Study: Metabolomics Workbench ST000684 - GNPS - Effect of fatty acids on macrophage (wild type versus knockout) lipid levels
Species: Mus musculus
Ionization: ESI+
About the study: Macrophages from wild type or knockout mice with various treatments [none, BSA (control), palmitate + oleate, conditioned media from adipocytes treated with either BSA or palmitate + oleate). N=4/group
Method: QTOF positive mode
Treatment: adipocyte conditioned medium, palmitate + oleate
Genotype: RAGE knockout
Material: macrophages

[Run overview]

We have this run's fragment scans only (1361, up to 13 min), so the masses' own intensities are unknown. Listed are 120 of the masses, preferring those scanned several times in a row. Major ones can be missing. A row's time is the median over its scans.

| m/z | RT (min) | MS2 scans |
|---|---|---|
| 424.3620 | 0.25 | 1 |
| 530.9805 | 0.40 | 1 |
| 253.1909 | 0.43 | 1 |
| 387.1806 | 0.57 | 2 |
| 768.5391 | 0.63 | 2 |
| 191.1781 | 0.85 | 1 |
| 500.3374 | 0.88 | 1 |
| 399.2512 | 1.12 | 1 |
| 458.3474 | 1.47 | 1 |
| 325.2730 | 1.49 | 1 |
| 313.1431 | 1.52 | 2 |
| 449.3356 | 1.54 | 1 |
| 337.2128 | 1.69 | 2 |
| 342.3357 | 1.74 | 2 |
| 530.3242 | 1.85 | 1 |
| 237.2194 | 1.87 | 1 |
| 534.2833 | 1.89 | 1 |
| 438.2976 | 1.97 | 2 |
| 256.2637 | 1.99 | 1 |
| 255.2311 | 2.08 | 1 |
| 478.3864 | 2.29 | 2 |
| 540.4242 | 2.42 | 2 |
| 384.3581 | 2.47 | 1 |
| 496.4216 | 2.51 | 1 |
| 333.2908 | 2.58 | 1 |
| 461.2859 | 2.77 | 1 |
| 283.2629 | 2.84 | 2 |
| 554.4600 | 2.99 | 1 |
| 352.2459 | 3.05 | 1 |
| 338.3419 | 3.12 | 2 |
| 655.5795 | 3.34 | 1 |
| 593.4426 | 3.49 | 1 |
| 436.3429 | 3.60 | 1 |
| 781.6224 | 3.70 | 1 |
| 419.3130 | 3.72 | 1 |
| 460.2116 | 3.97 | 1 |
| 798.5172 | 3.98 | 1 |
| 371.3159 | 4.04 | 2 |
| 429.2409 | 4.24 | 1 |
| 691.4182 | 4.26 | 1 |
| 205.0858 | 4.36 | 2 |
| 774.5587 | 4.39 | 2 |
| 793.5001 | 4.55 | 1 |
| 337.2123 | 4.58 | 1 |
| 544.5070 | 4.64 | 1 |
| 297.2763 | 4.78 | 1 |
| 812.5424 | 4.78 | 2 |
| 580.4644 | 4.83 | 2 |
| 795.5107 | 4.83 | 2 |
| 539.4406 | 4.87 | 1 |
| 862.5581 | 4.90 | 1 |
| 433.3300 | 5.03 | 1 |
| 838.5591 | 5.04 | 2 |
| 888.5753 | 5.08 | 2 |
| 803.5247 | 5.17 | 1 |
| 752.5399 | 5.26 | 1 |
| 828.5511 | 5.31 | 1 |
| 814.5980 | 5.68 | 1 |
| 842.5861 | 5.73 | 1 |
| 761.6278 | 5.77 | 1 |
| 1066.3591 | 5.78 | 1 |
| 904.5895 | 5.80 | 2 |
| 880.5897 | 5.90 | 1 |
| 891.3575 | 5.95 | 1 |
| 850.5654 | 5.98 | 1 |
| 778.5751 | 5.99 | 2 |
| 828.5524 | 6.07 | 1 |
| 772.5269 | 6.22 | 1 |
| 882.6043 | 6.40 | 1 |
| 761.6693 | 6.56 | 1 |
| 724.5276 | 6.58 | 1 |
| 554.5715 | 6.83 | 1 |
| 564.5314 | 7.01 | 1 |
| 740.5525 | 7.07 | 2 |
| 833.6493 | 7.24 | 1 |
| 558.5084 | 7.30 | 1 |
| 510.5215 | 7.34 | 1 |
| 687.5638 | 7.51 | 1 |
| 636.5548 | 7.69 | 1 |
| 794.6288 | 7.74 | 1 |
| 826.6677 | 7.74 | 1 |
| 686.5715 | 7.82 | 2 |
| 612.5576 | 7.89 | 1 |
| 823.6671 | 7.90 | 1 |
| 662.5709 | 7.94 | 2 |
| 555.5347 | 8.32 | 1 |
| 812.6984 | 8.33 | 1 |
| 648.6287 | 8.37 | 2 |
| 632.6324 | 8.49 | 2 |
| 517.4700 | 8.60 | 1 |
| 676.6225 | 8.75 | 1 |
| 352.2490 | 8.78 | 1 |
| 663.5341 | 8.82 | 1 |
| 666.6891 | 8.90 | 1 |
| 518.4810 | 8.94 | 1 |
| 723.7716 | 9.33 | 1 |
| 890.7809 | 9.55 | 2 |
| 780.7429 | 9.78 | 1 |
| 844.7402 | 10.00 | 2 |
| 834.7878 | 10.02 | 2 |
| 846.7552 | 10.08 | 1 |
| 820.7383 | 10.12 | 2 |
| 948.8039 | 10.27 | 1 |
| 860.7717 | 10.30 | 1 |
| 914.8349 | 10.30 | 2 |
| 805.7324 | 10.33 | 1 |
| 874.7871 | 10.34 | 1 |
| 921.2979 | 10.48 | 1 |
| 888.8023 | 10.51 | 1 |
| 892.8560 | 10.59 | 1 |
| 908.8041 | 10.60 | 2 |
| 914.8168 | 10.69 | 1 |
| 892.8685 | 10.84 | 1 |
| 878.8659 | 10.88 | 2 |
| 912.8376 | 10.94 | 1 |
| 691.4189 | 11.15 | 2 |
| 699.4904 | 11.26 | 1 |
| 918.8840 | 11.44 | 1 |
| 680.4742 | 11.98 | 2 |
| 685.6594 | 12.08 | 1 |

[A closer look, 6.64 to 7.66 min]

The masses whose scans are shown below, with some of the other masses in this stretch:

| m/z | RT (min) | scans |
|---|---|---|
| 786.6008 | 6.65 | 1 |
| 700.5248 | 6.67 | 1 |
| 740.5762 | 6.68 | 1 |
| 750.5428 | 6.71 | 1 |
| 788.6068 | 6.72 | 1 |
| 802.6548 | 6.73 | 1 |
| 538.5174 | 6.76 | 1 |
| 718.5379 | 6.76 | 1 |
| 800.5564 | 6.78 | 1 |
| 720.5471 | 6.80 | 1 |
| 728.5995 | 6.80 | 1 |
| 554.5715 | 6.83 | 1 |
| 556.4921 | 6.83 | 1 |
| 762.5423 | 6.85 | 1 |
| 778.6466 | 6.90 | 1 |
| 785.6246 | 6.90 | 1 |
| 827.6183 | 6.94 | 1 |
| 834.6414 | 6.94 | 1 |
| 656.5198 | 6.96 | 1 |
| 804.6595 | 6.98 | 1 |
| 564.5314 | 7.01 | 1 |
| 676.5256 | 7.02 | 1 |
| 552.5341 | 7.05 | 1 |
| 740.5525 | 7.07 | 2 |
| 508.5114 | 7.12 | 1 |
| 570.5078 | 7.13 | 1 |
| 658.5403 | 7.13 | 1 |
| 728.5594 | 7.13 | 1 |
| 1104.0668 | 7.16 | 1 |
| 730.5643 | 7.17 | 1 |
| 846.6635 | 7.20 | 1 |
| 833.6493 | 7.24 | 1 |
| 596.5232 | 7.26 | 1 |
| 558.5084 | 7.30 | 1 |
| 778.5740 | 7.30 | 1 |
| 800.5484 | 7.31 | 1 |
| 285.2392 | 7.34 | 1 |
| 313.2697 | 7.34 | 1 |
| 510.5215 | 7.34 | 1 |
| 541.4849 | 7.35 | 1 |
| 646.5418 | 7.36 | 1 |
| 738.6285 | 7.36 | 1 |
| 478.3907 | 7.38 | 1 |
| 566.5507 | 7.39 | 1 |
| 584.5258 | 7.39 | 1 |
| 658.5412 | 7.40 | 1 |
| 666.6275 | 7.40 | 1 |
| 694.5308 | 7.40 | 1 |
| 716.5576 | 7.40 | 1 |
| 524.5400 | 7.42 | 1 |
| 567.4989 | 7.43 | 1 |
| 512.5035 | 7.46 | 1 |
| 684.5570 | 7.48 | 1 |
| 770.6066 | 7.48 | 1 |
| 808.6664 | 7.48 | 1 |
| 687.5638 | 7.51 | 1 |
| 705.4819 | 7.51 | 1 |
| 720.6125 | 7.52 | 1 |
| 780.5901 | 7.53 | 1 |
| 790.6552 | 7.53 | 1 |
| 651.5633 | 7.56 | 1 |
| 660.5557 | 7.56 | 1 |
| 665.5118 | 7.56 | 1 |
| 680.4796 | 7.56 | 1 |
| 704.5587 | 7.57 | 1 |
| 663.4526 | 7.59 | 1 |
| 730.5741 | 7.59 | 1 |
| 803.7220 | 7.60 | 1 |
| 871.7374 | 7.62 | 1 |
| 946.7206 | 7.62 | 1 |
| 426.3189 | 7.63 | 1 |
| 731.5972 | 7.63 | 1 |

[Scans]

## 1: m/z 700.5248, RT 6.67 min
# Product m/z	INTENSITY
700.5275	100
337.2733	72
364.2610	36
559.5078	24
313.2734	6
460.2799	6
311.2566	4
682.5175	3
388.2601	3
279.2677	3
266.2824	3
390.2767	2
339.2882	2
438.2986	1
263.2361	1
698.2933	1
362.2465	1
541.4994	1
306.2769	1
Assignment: Tentatively the lipid PE O-34:3 (C39H74NO7P, [M+H]+).
Peaks: 700.5275 = C39H75NO7P+ precursor; 682.5175 = C39H73NO6P+; 559.5078 = C37H67O3+; 460.2799 = C23H43NO6P+; 388.2601 = C20H39NO4P+; 364.2610 = C18H39NO4P+; 337.2733 = C21H37O3+; 313.2734 = C19H37O3+; 311.2566 = C19H35O3+; 279.2677 = C19H35O+

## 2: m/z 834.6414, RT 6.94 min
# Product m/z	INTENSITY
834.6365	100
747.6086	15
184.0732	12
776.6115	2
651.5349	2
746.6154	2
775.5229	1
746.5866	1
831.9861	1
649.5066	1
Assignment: Precursor ion composition C49H89NO7P+; no structure assigned.
Peaks: 834.6365 = C49H89NO7P+ precursor; 776.6115 = C47H85O6P+•; 746.5866 = C45H81NO5P+; 184.0732 = C5H15NO4P+

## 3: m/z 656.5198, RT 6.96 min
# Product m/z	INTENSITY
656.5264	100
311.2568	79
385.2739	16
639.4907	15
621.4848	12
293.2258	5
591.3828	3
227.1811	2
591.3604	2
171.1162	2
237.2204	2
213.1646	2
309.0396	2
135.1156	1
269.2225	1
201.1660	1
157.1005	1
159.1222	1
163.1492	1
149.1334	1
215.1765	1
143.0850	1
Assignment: C41H70NO5+; most likely C41H66O5 as [M+NH4]+. No structure assigned. Class: Glycerolipids.
Peaks: 656.5264 = C41H70NO5+ precursor; 621.4848 = C41H65O4+; 385.2739 = C25H37O3+; 311.2568 = C19H35O3+; 293.2258 = C22H29+

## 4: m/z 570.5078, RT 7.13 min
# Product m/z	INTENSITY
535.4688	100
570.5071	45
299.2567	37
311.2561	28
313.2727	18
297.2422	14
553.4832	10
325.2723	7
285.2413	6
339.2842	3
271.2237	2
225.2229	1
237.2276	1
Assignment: diacylglycerol; DG 31:1; C34H64O5; [M+NH4]+.
Peaks: 570.5071 = C34H68NO5+ precursor; 553.4832 = C34H65O5+; 535.4688 = C34H63O4+; 325.2723 = C20H37O3+; 313.2727 = C19H37O3+; 311.2561 = C19H35O3+; 299.2567 = C18H35O3+; 297.2422 = C18H33O3+; 285.2413 = C17H33O3+

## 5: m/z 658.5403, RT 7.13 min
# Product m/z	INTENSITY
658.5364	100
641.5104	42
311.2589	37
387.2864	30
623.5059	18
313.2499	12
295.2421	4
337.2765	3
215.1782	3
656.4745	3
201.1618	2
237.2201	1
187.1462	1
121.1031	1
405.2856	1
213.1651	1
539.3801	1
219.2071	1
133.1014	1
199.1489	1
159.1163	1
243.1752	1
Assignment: DG 16:1_22:5, C41H68O5, [M+NH4]+; diacylglycerol by its class-specific fragments. Double-bond positions are not determined.
Peaks: 658.5364 = C41H72NO5+ precursor; 641.5104 = C41H69O5+; 623.5059 = C41H67O4+; 311.2589 = C19H35O3+; 295.2421 = C22H31+; 215.1782 = C16H23+

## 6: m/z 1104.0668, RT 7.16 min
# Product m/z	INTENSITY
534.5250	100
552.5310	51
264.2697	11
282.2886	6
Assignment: Ion formula probably C70H139N2O6+. Some main peaks are unassigned, so the spectrum may be mixed.

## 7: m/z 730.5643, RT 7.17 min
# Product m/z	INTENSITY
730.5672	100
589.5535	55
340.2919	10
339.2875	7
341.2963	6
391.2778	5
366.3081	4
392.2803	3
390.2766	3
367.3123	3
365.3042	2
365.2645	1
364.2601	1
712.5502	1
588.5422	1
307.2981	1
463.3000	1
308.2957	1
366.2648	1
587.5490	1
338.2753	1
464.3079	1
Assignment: Ion formula probably C41H79NO7P+. What was isolated is the M+2 isotope of that ion.

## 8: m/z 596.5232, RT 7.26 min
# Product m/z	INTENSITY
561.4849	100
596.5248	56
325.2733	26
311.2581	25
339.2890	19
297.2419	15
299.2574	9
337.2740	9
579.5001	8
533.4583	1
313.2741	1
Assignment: Fragments are those of a diacylglycerol. Mass fits DG 33:2, C36H66O5, as [M+NH4]+.
Peaks: 596.5248 = C36H70NO5+ precursor; 579.5001 = C36H67O5+; 561.4849 = C36H65O4+; 339.2890 = C21H39O3+; 337.2740 = C21H37O3+; 325.2733 = C20H37O3+; 311.2581 = C19H35O3+; 299.2574 = C18H35O3+; 297.2419 = C18H33O3+

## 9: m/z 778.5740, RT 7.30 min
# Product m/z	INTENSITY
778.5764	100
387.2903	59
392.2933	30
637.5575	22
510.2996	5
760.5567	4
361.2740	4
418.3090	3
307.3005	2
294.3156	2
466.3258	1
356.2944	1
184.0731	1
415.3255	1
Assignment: Tentatively the lipid PE O-40:6 (C45H80NO7P, [M+H]+).
Peaks: 778.5764 = C45H81NO7P+ precursor; 637.5575 = C43H73O3+; 510.2996 = C27H45NO6P+; 387.2903 = C25H39O3+; 361.2740 = C23H37O3+

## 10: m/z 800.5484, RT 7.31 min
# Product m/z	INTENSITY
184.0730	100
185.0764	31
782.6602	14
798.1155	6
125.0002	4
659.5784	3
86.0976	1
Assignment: C43H79NO10P+; most likely C43H78NO10P as [M+H]+. No structure assigned. Class: Glycerophospholipids.
Peaks: 184.0730 = C5H15NO4P+

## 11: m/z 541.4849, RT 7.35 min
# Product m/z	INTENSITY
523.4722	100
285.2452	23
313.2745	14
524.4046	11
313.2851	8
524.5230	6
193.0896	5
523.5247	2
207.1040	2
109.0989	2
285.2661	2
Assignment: Ion formula probably C33H65O5+.
Peaks: 523.4722 = C33H63O4+; 313.2745 = C19H37O3+

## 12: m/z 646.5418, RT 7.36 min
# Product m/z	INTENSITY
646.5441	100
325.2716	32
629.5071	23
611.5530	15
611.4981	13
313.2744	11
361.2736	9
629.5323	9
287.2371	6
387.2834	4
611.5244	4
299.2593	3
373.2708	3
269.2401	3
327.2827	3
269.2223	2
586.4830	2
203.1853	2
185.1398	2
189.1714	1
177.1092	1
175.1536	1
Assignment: diacylglycerol; DG 37:5; C40H68O5; [M+NH4]+. Sum composition; the individual chains are not resolved.
Peaks: 646.5441 = C40H72NO5+ precursor; 611.5244 = C40H69NO3+•; 586.4830 = C37H64NO4+; 361.2736 = C23H37O3+; 325.2716 = C20H37O3+; 313.2744 = C19H37O3+; 299.2593 = C18H35O3+; 287.2371 = C20H31O+

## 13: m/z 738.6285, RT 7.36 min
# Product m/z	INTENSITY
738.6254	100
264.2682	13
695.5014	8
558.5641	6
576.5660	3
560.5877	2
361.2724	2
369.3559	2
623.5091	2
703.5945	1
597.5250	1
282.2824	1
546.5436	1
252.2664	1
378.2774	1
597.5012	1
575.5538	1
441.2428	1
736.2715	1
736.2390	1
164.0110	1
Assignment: Ion formula C44H84NO7+; adduct and structure open. A better scan would help confirm this.

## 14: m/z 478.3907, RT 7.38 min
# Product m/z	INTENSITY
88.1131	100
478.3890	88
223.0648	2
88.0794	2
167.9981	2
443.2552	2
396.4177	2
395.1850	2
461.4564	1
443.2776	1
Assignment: Ion formula C29H52NO4+; adduct and structure open. A better scan would help confirm this.

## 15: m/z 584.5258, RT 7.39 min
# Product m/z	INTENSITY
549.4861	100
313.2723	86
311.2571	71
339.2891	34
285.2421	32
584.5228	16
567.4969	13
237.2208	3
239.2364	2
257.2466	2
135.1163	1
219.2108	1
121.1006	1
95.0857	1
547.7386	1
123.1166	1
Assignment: Lipid: DG 32:1 (C35H66O5, [M+NH4]+).
Peaks: 584.5228 = C35H70NO5+ precursor; 567.4969 = C35H67O5+; 549.4861 = C35H65O4+; 339.2891 = C21H39O3+; 313.2723 = C19H37O3+; 311.2571 = C19H35O3+; 285.2421 = C17H33O3+

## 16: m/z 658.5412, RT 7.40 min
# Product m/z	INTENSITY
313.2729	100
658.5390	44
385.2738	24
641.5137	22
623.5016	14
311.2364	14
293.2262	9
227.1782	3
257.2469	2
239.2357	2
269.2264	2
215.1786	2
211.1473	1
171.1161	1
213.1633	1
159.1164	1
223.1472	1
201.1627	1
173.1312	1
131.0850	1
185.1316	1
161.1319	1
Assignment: Lipid: DG 16:0_22:6 (C41H68O5, [M+NH4]+).
Peaks: 658.5390 = C41H72NO5+ precursor; 641.5137 = C41H69O5+; 623.5016 = C41H67O4+; 385.2738 = C25H37O3+; 313.2729 = C19H37O3+; 311.2364 = C22H31O+; 293.2262 = C22H29+

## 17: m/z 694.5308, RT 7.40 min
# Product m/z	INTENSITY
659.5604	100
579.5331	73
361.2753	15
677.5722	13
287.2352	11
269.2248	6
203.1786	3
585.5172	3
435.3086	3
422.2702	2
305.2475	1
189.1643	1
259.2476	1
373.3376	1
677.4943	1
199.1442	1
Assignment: Reads as inorganic or metal-containing ion.

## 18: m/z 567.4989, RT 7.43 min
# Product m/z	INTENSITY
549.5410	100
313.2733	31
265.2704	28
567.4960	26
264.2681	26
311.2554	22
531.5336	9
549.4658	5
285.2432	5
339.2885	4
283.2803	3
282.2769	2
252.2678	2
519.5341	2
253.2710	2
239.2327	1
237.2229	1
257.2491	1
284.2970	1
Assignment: Appears at about the same time as scan 15, and the two masses fit one molecule, C35H66O5, as [M+NH4]+ there and [M+H]+ here. The ion is then C35H67O5+.

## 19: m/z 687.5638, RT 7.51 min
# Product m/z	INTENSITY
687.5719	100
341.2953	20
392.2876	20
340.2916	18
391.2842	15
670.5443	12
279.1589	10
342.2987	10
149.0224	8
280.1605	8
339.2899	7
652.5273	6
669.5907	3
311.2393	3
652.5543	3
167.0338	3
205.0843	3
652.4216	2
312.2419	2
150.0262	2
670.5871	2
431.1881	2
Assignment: Losses from the precursor: H2O + NH3 to 652.5273.

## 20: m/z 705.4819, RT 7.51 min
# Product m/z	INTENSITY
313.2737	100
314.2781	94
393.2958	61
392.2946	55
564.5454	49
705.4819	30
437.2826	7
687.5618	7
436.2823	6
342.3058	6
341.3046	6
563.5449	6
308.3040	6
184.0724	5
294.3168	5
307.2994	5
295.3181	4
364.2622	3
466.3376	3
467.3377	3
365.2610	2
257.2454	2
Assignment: Ion formula probably C43H70KO5+. Another ion of the same compound would help confirm this.

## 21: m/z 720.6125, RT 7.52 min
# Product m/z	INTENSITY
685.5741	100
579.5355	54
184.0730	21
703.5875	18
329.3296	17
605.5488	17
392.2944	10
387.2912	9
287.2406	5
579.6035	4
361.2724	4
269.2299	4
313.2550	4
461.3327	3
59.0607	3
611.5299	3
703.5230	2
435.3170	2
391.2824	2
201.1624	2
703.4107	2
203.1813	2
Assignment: Losses from the precursor: NH3 to 703.5875, H2O + NH3 to 685.5741.

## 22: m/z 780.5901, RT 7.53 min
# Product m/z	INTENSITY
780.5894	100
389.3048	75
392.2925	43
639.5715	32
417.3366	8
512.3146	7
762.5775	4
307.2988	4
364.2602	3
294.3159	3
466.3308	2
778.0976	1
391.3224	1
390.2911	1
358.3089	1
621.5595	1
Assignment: Tentatively the lipid PE O-40:5 (C45H82NO7P, [M+H]+).
Peaks: 780.5894 = C45H83NO7P+ precursor; 762.5775 = C45H81NO6P+; 639.5715 = C43H75O3+; 512.3146 = C27H47NO6P+; 417.3366 = C27H45O3+; 389.3048 = C25H41O3+; 364.2602 = C18H39NO4P+; 307.2988 = C21H39O+

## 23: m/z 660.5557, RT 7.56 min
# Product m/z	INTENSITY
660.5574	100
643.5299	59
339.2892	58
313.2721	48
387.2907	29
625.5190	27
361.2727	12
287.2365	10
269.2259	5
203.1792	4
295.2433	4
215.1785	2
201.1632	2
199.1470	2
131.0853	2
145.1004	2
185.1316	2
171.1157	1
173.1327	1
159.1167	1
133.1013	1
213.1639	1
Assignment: DG 38:5, C41H70O5, [M+NH4]+; diacylglycerol by its class-specific fragments. Only the total of carbons and double bonds is known.
Peaks: 660.5574 = C41H74NO5+ precursor; 643.5299 = C41H71O5+; 625.5190 = C41H69O4+; 387.2907 = C25H39O3+; 361.2727 = C23H37O3+; 339.2892 = C21H39O3+; 313.2721 = C19H37O3+; 295.2433 = C22H31+; 287.2365 = C20H31O+; 269.2259 = C20H29+; 215.1785 = C16H23+; 203.1792 = C15H23+

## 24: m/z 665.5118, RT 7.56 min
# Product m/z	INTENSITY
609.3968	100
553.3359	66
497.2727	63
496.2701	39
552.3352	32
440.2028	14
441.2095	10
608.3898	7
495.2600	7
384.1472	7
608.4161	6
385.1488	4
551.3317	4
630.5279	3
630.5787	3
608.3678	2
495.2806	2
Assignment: Appears at about the same time as scan 23, and the two masses fit one molecule, C41H70O5, as [M+NH4]+ there and [M+Na]+ here. The ion is then C41H70NaO5+.

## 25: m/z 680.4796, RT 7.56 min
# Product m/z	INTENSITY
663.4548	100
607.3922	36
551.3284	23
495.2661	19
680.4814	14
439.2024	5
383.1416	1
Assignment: [M+NH4]+ of C42H63O4P; best candidate, uncertain: Tris(2,4-di-tert-butylphenyl)phosphate, CC(C)(C)c1ccc(OP(=O)(Oc2ccc(C(C)(C)C)cc2C(C)(C)C)Oc2ccc(C(C)(C)C)cc2C(C)(C)C)c(C(C)(C)C)c1. Class: Organic phosphoric acids and derivatives.
Peaks: 680.4814 = C42H67NO4P+ precursor; 663.4548 = C42H64O4P+; 607.3922 = C38H56O4P+; 551.3284 = C34H48O4P+; 495.2661 = C30H40O4P+; 439.2024 = C26H32O4P+
Candidates for C42H63O4P [M+NH4]+, with the chance of each: Tris(2,4-di-tert-butylphenyl)phosphate, CC(C)(C)c1ccc(OP(=O)(Oc2ccc(C(C)(C)C)cc2C(C)(C)C)Oc2ccc(C(C)(C)C)cc2C(C)(C)C)c(C(C)(C)C)c1 (50%); tris(3,5-ditert-butylphenyl) phosphate, CC(C)(C)c1cc(OP(=O)(Oc2cc(C(C)(C)C)cc(C(C)(C)C)c2)Oc2cc(C(C)(C)C)cc(C(C)(C)C)c2)cc(C(C)(C)C)c1 (4%); other (46%)

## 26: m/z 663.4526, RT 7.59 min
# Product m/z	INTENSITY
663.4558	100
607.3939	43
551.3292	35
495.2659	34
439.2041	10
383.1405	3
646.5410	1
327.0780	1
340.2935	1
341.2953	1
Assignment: Comes out with scan 25, and together they fit one molecule, C42H63O4P, as [M+NH4]+ there and [M+H]+ here. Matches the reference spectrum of Tris(2,4-di-tert-butylphenyl)phosphate. Formula C42H63O4P, ion [M+H]+, structure CC(C)(C)c1ccc(OP(=O)(Oc2ccc(C(C)(C)C)cc2C(C)(C)C)Oc2ccc(C(C)(C)C)cc2C(C)(C)C)c(C(C)(C)C)c1. (Organic phosphoric acids and derivatives).
Peaks: 663.4558 = C42H64O4P+ precursor; 607.3939 = C38H56O4P+; 551.3292 = C34H48O4P+; 495.2659 = C30H40O4P+; 439.2041 = C26H32O4P+; 383.1405 = C22H24O4P+

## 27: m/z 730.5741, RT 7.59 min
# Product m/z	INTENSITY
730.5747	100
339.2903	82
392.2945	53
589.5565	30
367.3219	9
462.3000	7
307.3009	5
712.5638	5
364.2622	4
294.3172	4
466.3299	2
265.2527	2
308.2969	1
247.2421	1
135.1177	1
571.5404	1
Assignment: Tentatively the lipid PE O-36:2 (C41H80NO7P, [M+H]+).
Peaks: 730.5747 = C41H81NO7P+ precursor; 712.5638 = C41H79NO6P+; 589.5565 = C39H73O3+; 462.3000 = C23H45NO6P+; 367.3219 = C23H43O3+; 339.2903 = C21H39O3+; 307.3009 = C21H39O+

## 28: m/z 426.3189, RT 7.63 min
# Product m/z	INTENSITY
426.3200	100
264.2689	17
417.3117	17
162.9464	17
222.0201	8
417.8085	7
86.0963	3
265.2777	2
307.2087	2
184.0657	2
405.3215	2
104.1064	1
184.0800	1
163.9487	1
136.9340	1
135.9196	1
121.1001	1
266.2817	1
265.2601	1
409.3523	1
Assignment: Low-mass fragments fit 104.1064 C5H14NO+, 86.0963 C5H12N+. Commonly read as 86.0963 (leucine or isoleucine immonium), though other structures fit.

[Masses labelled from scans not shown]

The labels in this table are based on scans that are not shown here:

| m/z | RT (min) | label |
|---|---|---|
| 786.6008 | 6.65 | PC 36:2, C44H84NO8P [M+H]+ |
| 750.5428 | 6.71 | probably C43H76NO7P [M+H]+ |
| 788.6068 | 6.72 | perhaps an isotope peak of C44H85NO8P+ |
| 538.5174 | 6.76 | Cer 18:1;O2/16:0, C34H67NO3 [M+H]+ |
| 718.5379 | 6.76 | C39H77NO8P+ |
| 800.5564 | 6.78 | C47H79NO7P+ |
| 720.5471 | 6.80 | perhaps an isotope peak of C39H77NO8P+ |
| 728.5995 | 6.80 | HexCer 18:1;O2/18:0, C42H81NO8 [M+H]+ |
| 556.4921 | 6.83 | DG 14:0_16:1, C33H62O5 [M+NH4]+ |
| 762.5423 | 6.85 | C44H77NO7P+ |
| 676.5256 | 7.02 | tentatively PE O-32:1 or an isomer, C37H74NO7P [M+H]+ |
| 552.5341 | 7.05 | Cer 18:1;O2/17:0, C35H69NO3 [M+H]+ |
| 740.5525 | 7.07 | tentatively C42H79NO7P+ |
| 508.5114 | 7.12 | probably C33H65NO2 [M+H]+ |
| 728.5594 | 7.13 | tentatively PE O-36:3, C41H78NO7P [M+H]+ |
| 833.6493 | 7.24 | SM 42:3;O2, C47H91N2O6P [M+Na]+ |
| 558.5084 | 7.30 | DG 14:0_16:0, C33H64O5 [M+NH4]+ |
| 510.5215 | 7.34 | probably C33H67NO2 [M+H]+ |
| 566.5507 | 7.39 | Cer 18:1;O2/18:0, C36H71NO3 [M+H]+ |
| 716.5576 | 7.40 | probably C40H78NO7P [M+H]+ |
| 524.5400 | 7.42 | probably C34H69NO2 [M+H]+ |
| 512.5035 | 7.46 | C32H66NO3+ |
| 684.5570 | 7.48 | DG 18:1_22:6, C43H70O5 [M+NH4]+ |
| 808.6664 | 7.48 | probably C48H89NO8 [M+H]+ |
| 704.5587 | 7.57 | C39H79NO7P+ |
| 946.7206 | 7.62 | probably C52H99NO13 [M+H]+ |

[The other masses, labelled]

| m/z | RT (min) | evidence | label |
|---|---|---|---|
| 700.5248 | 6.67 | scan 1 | tentatively PE O-34:3, C39H74NO7P [M+H]+ |
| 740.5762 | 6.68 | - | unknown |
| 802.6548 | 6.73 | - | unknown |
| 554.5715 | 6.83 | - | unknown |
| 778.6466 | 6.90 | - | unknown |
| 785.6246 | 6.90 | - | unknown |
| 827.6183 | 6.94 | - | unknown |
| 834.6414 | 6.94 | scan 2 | C49H89NO7P+ |
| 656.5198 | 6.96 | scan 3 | probably C41H66O5 [M+NH4]+ |
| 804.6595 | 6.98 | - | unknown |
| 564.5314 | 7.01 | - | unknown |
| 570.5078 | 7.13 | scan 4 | DG 31:1, C34H64O5 [M+NH4]+ |
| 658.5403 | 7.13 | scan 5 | DG 16:1_22:5, C41H68O5 [M+NH4]+ |
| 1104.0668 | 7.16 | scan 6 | tentatively C70H139N2O6+ (the spectrum may be mixed) |
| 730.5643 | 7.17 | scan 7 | perhaps an isotope peak of C41H79NO7P+ |
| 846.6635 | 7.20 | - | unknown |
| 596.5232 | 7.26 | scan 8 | DG 33:2, C36H66O5 [M+NH4]+ |
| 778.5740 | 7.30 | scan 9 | tentatively PE O-40:6, C45H80NO7P [M+H]+ |
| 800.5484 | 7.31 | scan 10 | probably C43H78NO10P [M+H]+ |
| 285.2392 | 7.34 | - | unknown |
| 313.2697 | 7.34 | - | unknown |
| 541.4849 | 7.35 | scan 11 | tentatively C33H65O5+ |
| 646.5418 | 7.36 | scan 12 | DG 37:5, C40H68O5 [M+NH4]+ |
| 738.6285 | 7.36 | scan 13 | probably C44H84NO7+ |
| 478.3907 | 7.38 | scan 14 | probably C29H52NO4+ |
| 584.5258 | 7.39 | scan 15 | DG 32:1, C35H66O5 [M+NH4]+ |
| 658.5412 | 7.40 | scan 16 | DG 16:0_22:6, C41H68O5 [M+NH4]+ |
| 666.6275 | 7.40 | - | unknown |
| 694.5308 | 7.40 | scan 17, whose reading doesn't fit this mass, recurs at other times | unknown (perhaps background, or a peak's tail) |
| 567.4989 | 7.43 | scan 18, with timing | probably [M+H]+ of the molecule that gives 584.5258 (DG 32:1) |
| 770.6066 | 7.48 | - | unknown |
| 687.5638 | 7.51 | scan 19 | unknown |
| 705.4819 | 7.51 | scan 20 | tentatively C43H70KO5+ |
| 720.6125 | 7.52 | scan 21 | unknown |
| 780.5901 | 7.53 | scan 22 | tentatively PE O-40:5, C45H82NO7P [M+H]+ |
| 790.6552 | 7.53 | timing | probably [M+H-H2O]+ of the molecule that gives 808.6664 (C48H89NO8) |
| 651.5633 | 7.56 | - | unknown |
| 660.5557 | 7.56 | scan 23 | DG 38:5, C41H70O5 [M+NH4]+ |
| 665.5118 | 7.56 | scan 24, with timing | probably [M+Na]+ of the molecule that gives 660.5557 (DG 38:5) |
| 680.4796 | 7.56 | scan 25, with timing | probably [M+NH4]+ of the molecule that gives 663.4526 (putatively Tris(2,4-di-tert-butylphenyl)phosphate), usually a lab contaminant |
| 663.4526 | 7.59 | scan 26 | putatively Tris(2,4-di-tert-butylphenyl)phosphate, C42H63O4P [M+H]+, usually a lab contaminant |
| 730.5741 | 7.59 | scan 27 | tentatively PE O-36:2, C41H80NO7P [M+H]+ |
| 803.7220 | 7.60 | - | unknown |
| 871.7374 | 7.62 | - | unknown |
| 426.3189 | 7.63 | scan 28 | unknown |
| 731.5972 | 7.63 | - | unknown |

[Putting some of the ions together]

- At 7.39 min, 2 masses probably come from one molecule, DG 32:1 (C35H66O5): 584.5258 [M+NH4]+ and 567.4989 [M+H]+.
- At 7.48 min, 2 masses probably come from one molecule, C48H89NO8: 808.6664 [M+H]+ and 790.6552 [M+H-H2O]+.
- At 7.56 min, 2 masses probably come from one molecule, DG 38:5 (C41H70O5): 660.5557 [M+NH4]+ and 665.5118 [M+Na]+.
- At 7.59 min, 2 masses probably come from one molecule, putatively Tris(2,4-di-tert-butylphenyl)phosphate (C42H63O4P), usually a lab contaminant: 663.4526 [M+H]+ and 680.4796 [M+NH4]+.